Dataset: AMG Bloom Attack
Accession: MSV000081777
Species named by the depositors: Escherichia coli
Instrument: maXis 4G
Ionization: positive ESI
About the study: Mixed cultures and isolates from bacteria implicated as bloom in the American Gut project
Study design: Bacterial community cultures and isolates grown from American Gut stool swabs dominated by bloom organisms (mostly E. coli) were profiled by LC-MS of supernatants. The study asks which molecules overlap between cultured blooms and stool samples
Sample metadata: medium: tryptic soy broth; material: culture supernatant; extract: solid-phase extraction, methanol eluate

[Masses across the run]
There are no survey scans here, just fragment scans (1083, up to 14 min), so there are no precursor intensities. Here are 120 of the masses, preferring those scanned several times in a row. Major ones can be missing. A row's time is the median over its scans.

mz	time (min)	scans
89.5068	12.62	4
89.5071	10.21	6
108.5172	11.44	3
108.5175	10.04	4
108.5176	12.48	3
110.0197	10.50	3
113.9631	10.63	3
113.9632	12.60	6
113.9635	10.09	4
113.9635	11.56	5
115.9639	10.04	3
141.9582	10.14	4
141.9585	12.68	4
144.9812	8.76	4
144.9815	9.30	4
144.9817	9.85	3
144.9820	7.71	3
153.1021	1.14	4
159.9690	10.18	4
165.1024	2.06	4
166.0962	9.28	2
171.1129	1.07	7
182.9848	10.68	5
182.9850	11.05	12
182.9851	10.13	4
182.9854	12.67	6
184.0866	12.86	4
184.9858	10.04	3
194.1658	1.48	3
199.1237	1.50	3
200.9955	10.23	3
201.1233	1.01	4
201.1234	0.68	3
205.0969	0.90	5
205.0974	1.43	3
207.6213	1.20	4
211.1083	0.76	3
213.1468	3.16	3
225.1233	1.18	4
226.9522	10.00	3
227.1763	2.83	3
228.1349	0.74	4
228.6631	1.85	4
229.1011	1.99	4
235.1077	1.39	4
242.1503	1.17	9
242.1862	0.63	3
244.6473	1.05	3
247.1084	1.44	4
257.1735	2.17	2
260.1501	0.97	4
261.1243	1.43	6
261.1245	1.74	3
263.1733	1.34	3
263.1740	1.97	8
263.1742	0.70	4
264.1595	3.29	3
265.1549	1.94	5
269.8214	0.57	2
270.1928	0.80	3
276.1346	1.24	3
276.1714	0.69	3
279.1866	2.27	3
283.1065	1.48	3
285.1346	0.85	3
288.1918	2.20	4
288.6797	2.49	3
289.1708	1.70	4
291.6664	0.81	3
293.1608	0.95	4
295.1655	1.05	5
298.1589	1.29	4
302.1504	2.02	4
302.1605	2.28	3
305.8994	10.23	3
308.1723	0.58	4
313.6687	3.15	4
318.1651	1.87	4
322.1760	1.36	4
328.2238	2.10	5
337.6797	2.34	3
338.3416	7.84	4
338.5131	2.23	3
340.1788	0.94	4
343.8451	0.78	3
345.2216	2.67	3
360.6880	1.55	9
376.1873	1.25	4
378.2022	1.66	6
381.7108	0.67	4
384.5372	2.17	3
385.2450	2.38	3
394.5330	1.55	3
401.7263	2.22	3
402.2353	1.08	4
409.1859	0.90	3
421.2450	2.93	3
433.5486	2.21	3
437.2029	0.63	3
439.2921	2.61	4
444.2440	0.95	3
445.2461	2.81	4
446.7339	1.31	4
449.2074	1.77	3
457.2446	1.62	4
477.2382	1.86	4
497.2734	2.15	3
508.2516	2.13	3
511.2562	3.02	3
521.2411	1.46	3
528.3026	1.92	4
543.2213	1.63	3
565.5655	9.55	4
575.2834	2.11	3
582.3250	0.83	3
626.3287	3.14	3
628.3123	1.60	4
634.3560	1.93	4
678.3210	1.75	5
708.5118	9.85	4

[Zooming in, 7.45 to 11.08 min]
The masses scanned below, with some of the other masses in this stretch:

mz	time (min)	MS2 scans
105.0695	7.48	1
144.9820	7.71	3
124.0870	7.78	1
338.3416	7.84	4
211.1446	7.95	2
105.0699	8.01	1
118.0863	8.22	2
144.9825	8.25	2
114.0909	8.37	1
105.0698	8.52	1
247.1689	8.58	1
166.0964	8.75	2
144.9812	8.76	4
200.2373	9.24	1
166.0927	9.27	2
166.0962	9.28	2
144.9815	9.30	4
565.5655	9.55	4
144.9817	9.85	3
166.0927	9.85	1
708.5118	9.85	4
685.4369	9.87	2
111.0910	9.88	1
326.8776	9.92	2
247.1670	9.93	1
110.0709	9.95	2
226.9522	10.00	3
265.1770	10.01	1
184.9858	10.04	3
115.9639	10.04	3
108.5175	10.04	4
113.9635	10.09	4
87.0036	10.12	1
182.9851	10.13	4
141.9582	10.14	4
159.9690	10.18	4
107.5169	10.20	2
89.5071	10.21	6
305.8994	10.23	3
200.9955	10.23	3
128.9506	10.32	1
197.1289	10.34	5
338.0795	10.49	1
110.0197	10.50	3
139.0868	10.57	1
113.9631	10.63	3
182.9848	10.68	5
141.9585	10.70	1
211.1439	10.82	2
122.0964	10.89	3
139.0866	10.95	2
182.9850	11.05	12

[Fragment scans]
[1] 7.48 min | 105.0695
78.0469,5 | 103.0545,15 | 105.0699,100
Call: Composition C8H9+; not identified further. A better scan would help confirm this.

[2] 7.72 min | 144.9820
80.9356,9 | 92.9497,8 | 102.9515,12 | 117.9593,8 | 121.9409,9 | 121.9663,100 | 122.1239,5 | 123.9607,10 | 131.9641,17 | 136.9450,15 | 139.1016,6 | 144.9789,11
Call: Likely inorganic or metal-containing ion. (p = 0.80)

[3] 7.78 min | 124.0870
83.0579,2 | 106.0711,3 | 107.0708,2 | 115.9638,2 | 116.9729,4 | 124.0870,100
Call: Composition C6H10N3+; not identified further. A better scan would help confirm this.

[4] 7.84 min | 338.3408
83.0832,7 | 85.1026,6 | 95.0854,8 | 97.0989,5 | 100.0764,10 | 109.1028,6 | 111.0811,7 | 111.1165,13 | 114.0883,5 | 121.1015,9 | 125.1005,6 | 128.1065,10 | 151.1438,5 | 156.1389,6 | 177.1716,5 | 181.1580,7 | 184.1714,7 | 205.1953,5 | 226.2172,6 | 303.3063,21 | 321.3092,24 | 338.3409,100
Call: Composition C22H44NO+; not identified further. (p = 1.00). Class: Fatty Acyls.
Fragment ions: 85.1026 C6H13+; 95.0854 C7H11+; 100.0764 C5H10NO+; 111.0811 C7H11O+; 111.1165 C8H15+; 121.1015 C9H13+; 128.1065 C7H14NO+; 156.1389 C9H18NO+ loss of C13H26; 181.1580 C12H21O+ loss of C10H23N; 226.2172 C14H28NO+ loss of C8H16; 303.3063 C22H39+ loss of H2O + NH3; 338.3409 C22H44NO+ (precursor)

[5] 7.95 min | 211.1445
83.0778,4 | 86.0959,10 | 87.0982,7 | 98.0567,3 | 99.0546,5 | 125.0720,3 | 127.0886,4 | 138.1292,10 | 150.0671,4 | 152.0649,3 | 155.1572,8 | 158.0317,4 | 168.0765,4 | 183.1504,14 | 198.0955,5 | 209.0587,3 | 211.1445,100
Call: Composition C11H19N2O2+; not identified further.

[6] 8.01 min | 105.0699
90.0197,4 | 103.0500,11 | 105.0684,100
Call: Composition C8H9+; not identified further. A better scan would help confirm this.

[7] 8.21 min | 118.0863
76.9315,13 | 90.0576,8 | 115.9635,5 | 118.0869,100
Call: Best ion formula, uncertain: C5H12NO2+.

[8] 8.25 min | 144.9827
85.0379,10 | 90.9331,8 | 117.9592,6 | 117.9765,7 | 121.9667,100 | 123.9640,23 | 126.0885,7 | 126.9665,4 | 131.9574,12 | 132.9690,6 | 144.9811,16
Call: Likely inorganic or metal-containing ion. (p = 0.80)

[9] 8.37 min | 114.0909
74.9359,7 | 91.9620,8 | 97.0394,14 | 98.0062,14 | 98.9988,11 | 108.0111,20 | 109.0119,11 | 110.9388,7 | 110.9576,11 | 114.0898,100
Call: Best ion formula, uncertain: C6H12NO+.

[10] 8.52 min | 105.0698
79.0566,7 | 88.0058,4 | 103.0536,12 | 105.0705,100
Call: Composition C8H9+; not identified further.

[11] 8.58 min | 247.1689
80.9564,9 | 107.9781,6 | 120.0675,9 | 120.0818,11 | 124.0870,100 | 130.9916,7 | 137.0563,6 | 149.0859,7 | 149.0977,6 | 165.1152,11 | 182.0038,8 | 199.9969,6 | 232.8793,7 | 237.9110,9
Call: Composition C12H19N6+; not identified further. A better scan would help confirm this. (p = 0.95).
Fragment ions: 120.0818 C8H10N+ loss of C4H9N5; 124.0870 C6H10N3+ loss of C6H9N3

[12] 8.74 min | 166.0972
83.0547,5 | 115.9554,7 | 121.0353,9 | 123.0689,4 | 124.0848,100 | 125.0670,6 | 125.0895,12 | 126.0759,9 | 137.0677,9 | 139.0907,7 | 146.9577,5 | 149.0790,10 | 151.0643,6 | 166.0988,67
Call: Best ion formula, uncertain: C8H12N3O+. A better scan would help confirm this. Some main peaks are unassigned, so the spectrum may be mixed.

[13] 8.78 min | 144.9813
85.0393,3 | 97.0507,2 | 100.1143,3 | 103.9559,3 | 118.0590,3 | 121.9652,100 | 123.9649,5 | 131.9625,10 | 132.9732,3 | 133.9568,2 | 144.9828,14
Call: Likely inorganic or metal-containing ion. (p = 0.80)

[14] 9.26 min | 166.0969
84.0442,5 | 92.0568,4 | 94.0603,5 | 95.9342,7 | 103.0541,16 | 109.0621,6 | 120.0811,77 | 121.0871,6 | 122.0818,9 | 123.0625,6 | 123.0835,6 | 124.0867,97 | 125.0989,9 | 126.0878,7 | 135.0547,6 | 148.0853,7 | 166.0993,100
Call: Neutral losses: C2H2O to 124.0867. Formula candidates: C8H12N3O+, score 0.84. Top candidate: [M+H]+ of C8H11N3O. Assuming C8H12N3O+: fragment formulas: 148.0853 C8H10N3+, 135.0547 C7H7N2O+, 124.0867 C6H10N3+, 84.0442 C4H6NO+.

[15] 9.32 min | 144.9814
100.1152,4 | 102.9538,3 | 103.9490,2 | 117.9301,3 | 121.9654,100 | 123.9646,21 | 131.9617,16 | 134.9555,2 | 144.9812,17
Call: Likely inorganic or metal-containing ion. (p = 0.80)

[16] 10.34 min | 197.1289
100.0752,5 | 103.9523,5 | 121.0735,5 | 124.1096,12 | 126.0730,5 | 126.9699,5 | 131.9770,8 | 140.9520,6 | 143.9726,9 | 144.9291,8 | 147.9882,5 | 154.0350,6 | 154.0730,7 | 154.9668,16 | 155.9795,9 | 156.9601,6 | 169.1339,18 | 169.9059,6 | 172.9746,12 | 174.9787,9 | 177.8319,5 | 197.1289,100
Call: Best ion formula, uncertain: C10H17N2O2+. A better scan would help confirm this.

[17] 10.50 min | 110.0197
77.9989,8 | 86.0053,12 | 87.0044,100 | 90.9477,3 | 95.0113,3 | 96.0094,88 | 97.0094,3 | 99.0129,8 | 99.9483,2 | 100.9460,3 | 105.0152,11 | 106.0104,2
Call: Likely inorganic or metal-containing ion. A better scan would help confirm this. (p = 0.80)

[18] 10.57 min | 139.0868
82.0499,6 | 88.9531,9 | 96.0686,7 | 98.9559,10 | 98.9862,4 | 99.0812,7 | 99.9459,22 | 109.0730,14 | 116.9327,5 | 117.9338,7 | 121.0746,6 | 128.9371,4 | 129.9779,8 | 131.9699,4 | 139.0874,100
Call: Best ion formula, uncertain: C7H11N2O+.

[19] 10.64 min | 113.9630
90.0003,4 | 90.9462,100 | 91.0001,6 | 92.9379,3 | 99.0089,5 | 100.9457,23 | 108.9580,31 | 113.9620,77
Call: Likely inorganic or metal-containing ion. (p = 0.80)

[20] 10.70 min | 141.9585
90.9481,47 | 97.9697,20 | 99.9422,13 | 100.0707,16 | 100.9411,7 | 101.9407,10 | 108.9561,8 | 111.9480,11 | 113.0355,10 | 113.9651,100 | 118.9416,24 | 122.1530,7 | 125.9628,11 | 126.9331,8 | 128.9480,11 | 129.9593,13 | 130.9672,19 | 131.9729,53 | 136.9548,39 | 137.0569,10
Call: Likely inorganic or metal-containing ion. (p = 0.80)

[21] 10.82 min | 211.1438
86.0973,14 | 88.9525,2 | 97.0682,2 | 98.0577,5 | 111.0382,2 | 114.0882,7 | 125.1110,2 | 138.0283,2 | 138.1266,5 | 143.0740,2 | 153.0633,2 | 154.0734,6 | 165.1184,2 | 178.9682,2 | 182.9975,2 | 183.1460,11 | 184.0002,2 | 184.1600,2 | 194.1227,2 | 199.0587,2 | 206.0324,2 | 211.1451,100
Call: Tentatively Cyclo(proline-leucine), CC(C)CC1NC(=O)C2CCCN2C1=O or a related isomer (C11H18N2O2, [M+H]+).

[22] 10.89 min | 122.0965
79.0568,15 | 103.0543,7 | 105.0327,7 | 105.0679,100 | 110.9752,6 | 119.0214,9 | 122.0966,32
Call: Composition C8H12N+; not identified further. A better scan would help confirm this. (p = 0.98).
Fragment ions: 105.0679 C8H9+ loss of NH3; 122.0966 C8H12N+ (precursor)

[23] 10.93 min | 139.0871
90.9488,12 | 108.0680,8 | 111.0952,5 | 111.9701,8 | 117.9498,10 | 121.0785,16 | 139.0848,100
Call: Composition C7H11N2O+; not identified further. A better scan would help confirm this.

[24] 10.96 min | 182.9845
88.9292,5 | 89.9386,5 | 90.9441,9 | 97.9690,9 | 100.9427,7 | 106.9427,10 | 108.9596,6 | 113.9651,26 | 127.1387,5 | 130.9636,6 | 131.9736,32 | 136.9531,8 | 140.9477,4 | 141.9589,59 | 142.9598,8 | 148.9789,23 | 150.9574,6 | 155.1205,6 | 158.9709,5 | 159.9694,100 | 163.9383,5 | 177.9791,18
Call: Likely inorganic or metal-containing ion. (p = 0.80)

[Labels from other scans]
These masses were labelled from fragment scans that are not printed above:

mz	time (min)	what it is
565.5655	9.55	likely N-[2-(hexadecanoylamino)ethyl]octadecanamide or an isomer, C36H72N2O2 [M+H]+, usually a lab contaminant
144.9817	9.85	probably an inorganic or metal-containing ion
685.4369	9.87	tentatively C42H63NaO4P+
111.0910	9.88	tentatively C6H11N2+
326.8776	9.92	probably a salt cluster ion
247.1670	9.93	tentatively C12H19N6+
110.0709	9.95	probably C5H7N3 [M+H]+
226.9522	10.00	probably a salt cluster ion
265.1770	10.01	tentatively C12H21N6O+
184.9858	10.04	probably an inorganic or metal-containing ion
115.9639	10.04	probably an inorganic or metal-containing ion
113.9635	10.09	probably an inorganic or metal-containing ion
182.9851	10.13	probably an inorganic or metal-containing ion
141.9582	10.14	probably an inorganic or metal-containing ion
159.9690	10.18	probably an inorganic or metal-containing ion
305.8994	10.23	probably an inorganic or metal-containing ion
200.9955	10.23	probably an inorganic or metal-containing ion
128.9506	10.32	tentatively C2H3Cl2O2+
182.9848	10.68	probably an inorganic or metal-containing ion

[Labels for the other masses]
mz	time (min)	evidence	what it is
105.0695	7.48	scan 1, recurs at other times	probably C8H9+ (perhaps background, or a peak's tail)
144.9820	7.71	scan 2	probably an inorganic or metal-containing ion
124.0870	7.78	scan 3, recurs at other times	probably C6H10N3+ (perhaps background, or a peak's tail)
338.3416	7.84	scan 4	C22H44NO+
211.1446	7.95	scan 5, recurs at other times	probably C11H19N2O2+ (perhaps background, or a peak's tail)
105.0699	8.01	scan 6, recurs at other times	probably C8H9+ (perhaps background, or a peak's tail)
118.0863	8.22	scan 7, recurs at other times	tentatively C5H12NO2+ (perhaps background, or a peak's tail)
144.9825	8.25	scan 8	probably an inorganic or metal-containing ion
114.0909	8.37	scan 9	tentatively C6H12NO+
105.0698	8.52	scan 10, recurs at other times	probably C8H9+ (perhaps background, or a peak's tail)
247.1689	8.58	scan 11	probably C12H19N6+
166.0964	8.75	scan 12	tentatively C8H12N3O+ (the spectrum may be mixed)
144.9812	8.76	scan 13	probably an inorganic or metal-containing ion
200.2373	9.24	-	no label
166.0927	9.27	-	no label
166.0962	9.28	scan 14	no label
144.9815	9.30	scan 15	probably an inorganic or metal-containing ion
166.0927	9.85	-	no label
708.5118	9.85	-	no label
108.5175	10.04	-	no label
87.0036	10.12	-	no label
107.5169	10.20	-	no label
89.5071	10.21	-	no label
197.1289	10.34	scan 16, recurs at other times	tentatively C10H17N2O2+ (perhaps background, or a peak's tail)
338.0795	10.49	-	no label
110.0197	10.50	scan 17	probably an inorganic or metal-containing ion
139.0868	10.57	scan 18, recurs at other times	tentatively C7H11N2O+ (perhaps background, or a peak's tail)
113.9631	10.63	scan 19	probably an inorganic or metal-containing ion
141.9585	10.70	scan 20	probably an inorganic or metal-containing ion
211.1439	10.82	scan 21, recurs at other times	tentatively Cyclo(proline-leucine) or an isomer, C11H18N2O2 [M+H]+ (perhaps background, or a peak's tail)
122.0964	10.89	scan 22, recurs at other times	probably C8H12N+ (perhaps background, or a peak's tail)
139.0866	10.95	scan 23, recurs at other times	probably C7H11N2O+ (perhaps background, or a peak's tail)
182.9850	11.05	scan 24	probably an inorganic or metal-containing ion